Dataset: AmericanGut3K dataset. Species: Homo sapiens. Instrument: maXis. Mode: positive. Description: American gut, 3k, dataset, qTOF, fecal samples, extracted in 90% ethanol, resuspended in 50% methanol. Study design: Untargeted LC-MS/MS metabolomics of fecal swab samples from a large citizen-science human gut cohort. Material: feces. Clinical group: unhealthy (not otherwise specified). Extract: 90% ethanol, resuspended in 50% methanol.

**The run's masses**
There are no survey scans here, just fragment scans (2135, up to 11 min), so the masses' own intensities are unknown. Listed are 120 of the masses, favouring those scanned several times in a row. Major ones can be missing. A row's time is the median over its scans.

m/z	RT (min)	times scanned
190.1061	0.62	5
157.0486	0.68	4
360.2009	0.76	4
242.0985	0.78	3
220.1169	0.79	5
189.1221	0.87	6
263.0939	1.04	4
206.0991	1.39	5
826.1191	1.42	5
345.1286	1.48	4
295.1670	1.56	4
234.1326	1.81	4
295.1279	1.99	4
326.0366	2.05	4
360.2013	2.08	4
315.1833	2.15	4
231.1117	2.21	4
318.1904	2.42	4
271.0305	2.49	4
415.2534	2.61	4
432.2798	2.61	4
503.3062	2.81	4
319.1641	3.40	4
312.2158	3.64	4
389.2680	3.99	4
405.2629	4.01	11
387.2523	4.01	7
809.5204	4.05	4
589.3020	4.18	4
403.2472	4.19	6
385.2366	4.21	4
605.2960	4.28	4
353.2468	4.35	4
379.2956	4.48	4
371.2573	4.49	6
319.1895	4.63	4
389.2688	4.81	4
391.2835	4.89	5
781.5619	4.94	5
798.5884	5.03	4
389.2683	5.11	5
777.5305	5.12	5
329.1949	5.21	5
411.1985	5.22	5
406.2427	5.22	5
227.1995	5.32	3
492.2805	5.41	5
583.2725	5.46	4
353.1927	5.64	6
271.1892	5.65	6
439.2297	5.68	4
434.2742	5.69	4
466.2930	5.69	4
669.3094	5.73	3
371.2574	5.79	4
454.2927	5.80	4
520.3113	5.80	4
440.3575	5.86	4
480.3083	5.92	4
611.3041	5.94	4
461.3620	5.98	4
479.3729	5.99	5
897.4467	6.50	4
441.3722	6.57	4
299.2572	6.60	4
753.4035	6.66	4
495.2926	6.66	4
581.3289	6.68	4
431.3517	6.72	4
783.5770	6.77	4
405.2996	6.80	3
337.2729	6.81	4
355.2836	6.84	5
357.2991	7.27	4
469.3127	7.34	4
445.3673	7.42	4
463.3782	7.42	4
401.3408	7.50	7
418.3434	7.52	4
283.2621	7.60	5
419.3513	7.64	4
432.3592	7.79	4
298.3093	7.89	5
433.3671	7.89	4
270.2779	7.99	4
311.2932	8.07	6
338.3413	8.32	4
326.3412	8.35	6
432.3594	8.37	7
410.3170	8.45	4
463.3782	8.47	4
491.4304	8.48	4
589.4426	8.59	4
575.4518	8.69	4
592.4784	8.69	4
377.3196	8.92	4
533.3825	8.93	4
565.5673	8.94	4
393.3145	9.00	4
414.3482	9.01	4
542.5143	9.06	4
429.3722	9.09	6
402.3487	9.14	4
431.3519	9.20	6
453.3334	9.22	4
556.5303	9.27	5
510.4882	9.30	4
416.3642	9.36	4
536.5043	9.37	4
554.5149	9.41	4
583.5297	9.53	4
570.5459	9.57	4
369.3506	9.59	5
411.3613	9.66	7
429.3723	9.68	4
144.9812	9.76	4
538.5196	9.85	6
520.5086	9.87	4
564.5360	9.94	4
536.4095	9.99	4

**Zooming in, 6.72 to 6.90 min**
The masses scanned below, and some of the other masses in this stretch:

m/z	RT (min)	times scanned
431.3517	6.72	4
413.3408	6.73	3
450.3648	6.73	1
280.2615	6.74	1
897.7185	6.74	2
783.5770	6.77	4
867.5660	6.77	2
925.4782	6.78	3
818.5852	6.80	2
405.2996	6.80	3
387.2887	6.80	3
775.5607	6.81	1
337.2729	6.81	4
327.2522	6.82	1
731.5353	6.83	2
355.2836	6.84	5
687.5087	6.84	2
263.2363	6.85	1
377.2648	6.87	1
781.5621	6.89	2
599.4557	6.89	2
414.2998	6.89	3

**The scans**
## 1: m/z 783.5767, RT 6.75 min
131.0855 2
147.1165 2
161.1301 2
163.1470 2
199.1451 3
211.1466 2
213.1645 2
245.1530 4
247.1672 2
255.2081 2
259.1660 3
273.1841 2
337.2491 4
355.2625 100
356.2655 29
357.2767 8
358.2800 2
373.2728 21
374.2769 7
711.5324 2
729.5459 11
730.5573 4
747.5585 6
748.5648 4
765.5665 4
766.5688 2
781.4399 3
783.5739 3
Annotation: Tentatively CC(CCC(=O)O)C1CCC2C3C(O)CC4CC(OC(=O)CCC(C)C5CCC6C7C(O)CC8CC(O)CCC8(C)C7CC(O)C56C)CCC4(C)C3CCC12C or a related isomer (C48H78O8, [M+H]+). Confidence 0.51.
Structure candidates for C48H78O8 [M+H]+, most likely first:
42% CC(CCC(=O)O)C1CCC2C3C(O)CC4CC(OC(=O)CCC(C)C5CCC6C7C(O)CC8CC(O)CCC8(C)C7CC(O)C56C)CCC4(C)C3CCC12C
12% CC(CCC(=O)OC1CCC2(C)C(C1)CC(O)C1C2CC(O)C2(C)C(C(C)CCC(=O)O)CCC12)C1CCC2C3CCC4CC(O)CCC4(C)C3CC(O)C12C
7% CC(CCC(=O)OC1CCC2(C)C(C1)CC(O)C1C2CC(O)C2(C)C(C(C)CCC(=O)O)CCC12)C1CCC2C3C(O)CC4CC(O)CCC4(C)C3CCC12C
39% not listed
Peak assignments:
783.5739 precursor
729.5459 C48H73O5+ (loss of 3 H2O)
373.2728 C24H37O3+
357.2767 C24H37O2+
355.2625 C24H35O2+

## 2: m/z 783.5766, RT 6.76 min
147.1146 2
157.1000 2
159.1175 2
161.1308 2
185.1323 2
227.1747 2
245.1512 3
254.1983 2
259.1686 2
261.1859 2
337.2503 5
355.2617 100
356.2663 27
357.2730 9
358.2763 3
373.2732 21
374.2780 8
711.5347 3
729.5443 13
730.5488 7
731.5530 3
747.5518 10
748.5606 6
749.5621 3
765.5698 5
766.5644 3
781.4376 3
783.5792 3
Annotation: Tentatively CC(CCC(=O)O)C1CCC2C3C(O)CC4CC(OC(=O)CCC(C)C5CCC6C7C(O)CC8CC(O)CCC8(C)C7CC(O)C56C)CCC4(C)C3CCC12C or a related isomer (C48H78O8, [M+H]+). Confidence 0.51.
Structure candidates for C48H78O8 [M+H]+, most likely first:
42% CC(CCC(=O)O)C1CCC2C3C(O)CC4CC(OC(=O)CCC(C)C5CCC6C7C(O)CC8CC(O)CCC8(C)C7CC(O)C56C)CCC4(C)C3CCC12C
12% CC(CCC(=O)OC1CCC2(C)C(C1)CC(O)C1C2CC(O)C2(C)C(C(C)CCC(=O)O)CCC12)C1CCC2C3CCC4CC(O)CCC4(C)C3CC(O)C12C
7% CC(CCC(=O)OC1CCC2(C)C(C1)CC(O)C1C2CC(O)C2(C)C(C(C)CCC(=O)O)CCC12)C1CCC2C3C(O)CC4CC(O)CCC4(C)C3CCC12C
39% not listed
Peak assignments:
783.5792 precursor
747.5518 C48H75O6+ (loss of 2 H2O)
729.5443 C48H73O5+ (loss of 3 H2O)
373.2732 C24H37O3+
355.2617 C24H35O2+
337.2503 C24H33O+

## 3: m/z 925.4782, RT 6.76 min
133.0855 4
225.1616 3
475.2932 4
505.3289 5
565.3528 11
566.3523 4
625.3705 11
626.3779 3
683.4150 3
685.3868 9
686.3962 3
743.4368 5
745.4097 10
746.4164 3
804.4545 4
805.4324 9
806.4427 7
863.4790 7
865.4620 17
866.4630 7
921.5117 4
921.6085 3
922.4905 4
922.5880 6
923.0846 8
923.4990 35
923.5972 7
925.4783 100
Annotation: Ion formula probably C45H74NaO18+. A better scan would help confirm this. Confidence 0.75.
Peak assignments:
925.4783 precursor
863.4790 C44H72NaO15+ (loss of CH2O3)
745.4097 C39H62NaO12+
685.3868 C37H58NaO10+
133.0855 C6H13O3+

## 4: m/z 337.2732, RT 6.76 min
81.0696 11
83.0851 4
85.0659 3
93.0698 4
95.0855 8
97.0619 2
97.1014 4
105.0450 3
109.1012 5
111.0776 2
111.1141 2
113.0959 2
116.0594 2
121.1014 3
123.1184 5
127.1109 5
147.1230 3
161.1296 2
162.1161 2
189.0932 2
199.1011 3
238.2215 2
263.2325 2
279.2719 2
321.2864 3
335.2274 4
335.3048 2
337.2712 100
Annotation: Fragments with one fitting formula: 147.1230 C5H15N4O+, 121.1014 C9H13+, 109.1012 C8H13+, 97.1014 C7H13+, 95.0855 C7H11+, 93.0698 C7H9+, 83.0851 C6H11+, 81.0696 C6H9+. Formula: undetermined. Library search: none.

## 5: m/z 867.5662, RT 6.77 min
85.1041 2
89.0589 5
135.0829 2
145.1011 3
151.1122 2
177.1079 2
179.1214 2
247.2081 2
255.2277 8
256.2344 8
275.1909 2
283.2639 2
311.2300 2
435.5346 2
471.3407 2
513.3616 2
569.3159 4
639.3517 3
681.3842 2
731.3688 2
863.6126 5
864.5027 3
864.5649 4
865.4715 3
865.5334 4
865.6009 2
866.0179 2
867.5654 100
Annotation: Ion formula probably C42H84NaO16+. This ion alone may not settle the call.

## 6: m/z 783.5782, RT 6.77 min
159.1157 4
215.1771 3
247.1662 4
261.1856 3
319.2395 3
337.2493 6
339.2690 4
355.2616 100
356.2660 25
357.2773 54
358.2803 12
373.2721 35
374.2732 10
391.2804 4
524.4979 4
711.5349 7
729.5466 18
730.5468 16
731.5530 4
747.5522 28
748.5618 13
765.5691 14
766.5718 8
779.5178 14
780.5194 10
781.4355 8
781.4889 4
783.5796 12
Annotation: Tentatively CC(CCC(=O)O)C1CCC2C3C(O)CC4CC(OC(=O)CCC(C)C5CCC6C7C(O)CC8CC(O)CCC8(C)C7CC(O)C56C)CCC4(C)C3CCC12C or a related isomer (C48H78O8, [M+H]+). Confidence 0.51.
Structure candidates for C48H78O8 [M+H]+, most likely first:
42% CC(CCC(=O)O)C1CCC2C3C(O)CC4CC(OC(=O)CCC(C)C5CCC6C7C(O)CC8CC(O)CCC8(C)C7CC(O)C56C)CCC4(C)C3CCC12C
12% CC(CCC(=O)OC1CCC2(C)C(C1)CC(O)C1C2CC(O)C2(C)C(C(C)CCC(=O)O)CCC12)C1CCC2C3CCC4CC(O)CCC4(C)C3CC(O)C12C
7% CC(CCC(=O)OC1CCC2(C)C(C1)CC(O)C1C2CC(O)C2(C)C(C(C)CCC(=O)O)CCC12)C1CCC2C3C(O)CC4CC(O)CCC4(C)C3CCC12C
39% not listed
Peak assignments:
783.5796 precursor
747.5522 C48H75O6+ (loss of 2 H2O)
729.5466 C48H73O5+ (loss of 3 H2O)
711.5349 C48H71O4+
391.2804 C24H39O4+
373.2721 C24H37O3+
357.2773 C24H37O2+
355.2616 C24H35O2+
339.2690 C24H35O+
337.2493 C24H33O+
247.1662 C16H23O2+

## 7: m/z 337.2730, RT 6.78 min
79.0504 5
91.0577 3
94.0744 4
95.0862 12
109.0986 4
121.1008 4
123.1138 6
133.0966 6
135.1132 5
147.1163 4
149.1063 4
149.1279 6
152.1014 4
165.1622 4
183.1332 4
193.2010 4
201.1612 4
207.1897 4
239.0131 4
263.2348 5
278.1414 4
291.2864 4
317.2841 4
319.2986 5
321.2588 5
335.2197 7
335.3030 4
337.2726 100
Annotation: Ion formula C21H37O3+; adduct and structure open.

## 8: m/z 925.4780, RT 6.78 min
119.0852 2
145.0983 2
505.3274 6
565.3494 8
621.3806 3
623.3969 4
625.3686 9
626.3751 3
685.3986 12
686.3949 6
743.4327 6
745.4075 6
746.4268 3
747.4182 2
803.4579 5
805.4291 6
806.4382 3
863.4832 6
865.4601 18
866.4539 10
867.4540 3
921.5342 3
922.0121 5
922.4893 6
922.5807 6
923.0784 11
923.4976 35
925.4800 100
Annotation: Ion formula probably C45H74NaO18+. A better scan would help confirm this. Confidence 0.76.
Peak assignments:
925.4800 precursor
865.4601 C45H69O16+
745.4075 C39H62NaO12+
119.0852 C9H11+

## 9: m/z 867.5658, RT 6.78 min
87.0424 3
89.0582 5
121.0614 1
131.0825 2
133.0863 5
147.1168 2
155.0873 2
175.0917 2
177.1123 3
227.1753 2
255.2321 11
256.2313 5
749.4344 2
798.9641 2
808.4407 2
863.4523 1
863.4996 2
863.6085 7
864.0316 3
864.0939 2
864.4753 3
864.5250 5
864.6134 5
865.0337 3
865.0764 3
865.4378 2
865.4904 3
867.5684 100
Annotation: Ion formula probably C42H84NaO16+. This ion alone may not settle the call.

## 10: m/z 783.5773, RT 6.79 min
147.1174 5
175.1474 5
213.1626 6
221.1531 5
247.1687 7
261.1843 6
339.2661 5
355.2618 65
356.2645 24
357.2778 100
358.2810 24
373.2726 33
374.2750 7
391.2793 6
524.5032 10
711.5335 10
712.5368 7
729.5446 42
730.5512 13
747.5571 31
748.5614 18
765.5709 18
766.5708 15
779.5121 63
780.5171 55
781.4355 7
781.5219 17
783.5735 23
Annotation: Losses from the precursor: 2 H2O to 747.5571, 3 H2O to 729.5446. Formula: undetermined. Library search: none.

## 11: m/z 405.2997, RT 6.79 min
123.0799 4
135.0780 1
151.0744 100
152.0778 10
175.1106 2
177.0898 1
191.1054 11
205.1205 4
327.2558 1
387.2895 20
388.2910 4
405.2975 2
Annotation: Ion formula C25H41O4+; adduct and structure open. Confidence 1.00. Class: Prenol lipids.
Peak assignments:
405.2975 precursor
387.2895 C25H39O3+ (loss of H2O)
205.1205 C13H17O2+
191.1054 C12H15O2+
151.0744 C9H11O2+

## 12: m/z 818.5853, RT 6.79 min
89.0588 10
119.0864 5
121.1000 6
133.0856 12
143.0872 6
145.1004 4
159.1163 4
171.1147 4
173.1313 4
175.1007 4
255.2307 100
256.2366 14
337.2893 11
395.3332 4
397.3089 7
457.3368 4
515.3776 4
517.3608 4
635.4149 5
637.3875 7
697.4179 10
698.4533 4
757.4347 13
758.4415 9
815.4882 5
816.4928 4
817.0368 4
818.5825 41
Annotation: Tentatively CCCCCCCCCCCCCC(=O)OCCOCCOCCOCCOCCOCCOCCOCCOCCOCCOCCOCCOCCO or a related isomer (C40H80O15, [M+NH4]+). Confidence 0.65.
Peak assignments:
818.5825 precursor
397.3089 C27H41O2+
337.2893 C25H37+
255.2307 C16H31O2+
159.1163 C12H15+
133.0856 C6H13O3+
121.1000 C9H13+
89.0588 C4H9O2+

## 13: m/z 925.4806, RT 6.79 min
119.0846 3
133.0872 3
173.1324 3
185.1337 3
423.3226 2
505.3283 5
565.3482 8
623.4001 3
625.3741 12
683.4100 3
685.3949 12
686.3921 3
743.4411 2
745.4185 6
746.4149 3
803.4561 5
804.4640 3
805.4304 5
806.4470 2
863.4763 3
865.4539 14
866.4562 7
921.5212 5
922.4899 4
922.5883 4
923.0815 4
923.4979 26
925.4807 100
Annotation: Ion formula probably C45H74NaO18+. A better scan would help confirm this. Confidence 0.75.
Peak assignments:
925.4807 precursor
863.4763 C44H72NaO15+ (loss of CH2O3)
623.4001 C31H59O12+
173.1324 C13H17+
119.0846 C9H11+

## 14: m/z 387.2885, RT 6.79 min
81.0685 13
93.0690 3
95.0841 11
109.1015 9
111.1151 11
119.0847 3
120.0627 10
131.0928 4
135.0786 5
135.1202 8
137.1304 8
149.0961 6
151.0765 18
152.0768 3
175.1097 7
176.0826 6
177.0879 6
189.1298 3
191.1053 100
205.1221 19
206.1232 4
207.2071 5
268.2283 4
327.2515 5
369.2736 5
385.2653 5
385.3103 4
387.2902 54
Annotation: Ion formula C25H39O3+; adduct and structure open. Confidence 0.91.
Peak assignments:
387.2902 precursor
369.2736 C25H37O2+ (loss of H2O)
205.1221 C13H17O2+
191.1053 C12H15O2+
175.1097 C12H15O+
149.0961 C10H13O+
137.1304 C10H17+
135.0786 C9H11O+
111.1151 C8H15+
109.1015 C8H13+
95.0841 C7H11+
81.0685 C6H9+

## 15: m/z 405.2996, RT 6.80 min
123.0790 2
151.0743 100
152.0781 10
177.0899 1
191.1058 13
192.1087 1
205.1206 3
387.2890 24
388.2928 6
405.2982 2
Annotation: Ion formula C25H41O4+; adduct and structure open. Confidence 1.00. Class: Prenol lipids.
Peak assignments:
405.2982 precursor
387.2890 C25H39O3+ (loss of H2O)
191.1058 C12H15O2+
151.0743 C9H11O2+

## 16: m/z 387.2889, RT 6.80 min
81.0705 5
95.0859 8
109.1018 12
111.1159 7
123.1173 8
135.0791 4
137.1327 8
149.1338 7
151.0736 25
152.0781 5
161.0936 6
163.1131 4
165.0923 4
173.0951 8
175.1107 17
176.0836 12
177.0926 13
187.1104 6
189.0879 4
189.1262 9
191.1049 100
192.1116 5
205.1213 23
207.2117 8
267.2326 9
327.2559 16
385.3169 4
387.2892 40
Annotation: Ion formula C25H39O3+; adduct and structure open. Confidence 0.94.
Peak assignments:
387.2892 precursor
267.2326 C17H31O2+
205.1213 C13H17O2+
191.1049 C12H15O2+
189.1262 C13H17O+
187.1104 C13H15O+
175.1107 C12H15O+
173.0951 C12H13O+
151.0736 C9H11O2+
137.1327 C10H17+
123.1173 C9H15+
111.1159 C8H15+
109.1018 C8H13+
95.0859 C7H11+
81.0705 C6H9+

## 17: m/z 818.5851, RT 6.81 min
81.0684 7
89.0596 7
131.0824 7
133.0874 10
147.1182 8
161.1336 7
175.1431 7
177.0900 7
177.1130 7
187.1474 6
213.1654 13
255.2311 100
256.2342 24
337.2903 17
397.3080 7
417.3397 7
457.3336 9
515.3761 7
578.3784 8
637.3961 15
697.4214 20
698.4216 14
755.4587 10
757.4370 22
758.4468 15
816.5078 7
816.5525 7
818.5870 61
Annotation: Ion formula probably C40H84NO15+. A better scan would help confirm this.

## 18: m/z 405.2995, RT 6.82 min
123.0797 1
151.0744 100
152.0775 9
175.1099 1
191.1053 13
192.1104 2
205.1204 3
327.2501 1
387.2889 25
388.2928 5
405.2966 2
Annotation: Ion formula C25H41O4+; adduct and structure open. Confidence 1.00. Class: Prenol lipids.
Peak assignments:
405.2966 precursor
387.2889 C25H39O3+ (loss of H2O)
191.1053 C12H15O2+
151.0744 C9H11O2+

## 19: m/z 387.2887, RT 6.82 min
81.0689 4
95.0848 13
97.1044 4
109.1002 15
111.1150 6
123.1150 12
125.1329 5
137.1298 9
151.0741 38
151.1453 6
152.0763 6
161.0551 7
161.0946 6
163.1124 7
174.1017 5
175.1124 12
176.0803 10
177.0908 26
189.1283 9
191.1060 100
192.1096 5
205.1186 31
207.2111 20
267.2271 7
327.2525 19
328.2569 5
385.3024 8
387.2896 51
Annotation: Ion formula C25H39O3+; adduct and structure open. Confidence 0.94.
Peak assignments:
387.2896 precursor
207.2111 C15H27+
191.1060 C12H15O2+
177.0908 C11H13O2+
161.0946 C11H13O+
151.0741 C9H11O2+
125.1329 C9H17+
123.1150 C9H15+
111.1150 C8H15+
109.1002 C8H13+
95.0848 C7H11+
81.0689 C6H9+

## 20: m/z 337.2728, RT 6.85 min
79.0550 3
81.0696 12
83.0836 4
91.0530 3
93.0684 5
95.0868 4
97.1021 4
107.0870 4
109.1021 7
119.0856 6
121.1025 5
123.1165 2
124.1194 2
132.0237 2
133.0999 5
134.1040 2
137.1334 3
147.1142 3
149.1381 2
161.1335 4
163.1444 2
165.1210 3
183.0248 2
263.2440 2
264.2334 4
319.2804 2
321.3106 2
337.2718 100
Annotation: Fragments with one fitting formula: 149.1381 C5H17N4O+, 123.1165 C9H15+, 119.0856 C9H11+, 97.1021 C7H13+, 81.0696 C6H9+, 79.0550 C6H7+. Formula: undetermined. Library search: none.

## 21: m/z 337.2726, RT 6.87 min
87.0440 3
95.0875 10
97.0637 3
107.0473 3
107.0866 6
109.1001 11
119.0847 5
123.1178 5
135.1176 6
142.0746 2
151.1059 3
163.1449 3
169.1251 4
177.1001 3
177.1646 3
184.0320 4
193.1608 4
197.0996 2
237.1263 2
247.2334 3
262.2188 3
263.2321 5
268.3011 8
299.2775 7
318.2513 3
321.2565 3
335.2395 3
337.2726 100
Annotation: Ion formula probably C21H37O3+.

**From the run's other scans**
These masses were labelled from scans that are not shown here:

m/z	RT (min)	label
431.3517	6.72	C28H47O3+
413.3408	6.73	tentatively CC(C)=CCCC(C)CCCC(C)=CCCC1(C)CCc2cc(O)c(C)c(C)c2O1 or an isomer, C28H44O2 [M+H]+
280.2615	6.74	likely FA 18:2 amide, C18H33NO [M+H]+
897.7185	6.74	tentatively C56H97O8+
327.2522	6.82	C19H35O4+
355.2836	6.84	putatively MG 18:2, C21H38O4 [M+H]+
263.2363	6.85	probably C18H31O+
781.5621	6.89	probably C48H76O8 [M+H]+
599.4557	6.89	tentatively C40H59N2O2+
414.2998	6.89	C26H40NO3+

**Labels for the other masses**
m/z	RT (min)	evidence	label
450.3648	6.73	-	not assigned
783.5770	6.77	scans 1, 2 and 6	tentatively CC(CCC(=O)O)C1CCC2C3C(O)CC4CC(OC(=O)CCC(C)C5CCC6C7C(O)CC8CC(O)CCC8(C)C7CC(O)C56C)CCC4(C)C3CCC12C or an isomer, C48H78O8 [M+H]+
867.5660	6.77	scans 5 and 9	tentatively C42H84NaO16+
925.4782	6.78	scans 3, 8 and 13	tentatively C45H74NaO18+
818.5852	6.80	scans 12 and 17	tentatively CCCCCCCCCCCCCC(=O)OCCOCCOCCOCCOCCOCCOCCOCCOCCOCCOCCOCCOCCO or an isomer, C40H80O15 [M+NH4]+, usually a lab contaminant
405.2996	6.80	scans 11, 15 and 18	C25H41O4+
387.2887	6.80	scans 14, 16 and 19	C25H39O3+
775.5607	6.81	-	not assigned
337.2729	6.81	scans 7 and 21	probably C21H37O3+
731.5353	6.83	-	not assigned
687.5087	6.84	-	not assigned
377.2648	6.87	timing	probably [M+Na]+ of the molecule that gives 355.2836 (putatively MG 18:2)

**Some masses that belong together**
- At 6.84 min, 2 masses probably come from one molecule, putatively MG 18:2 (C21H38O4): 355.2836 [M+H]+ and 377.2648 [M+Na]+.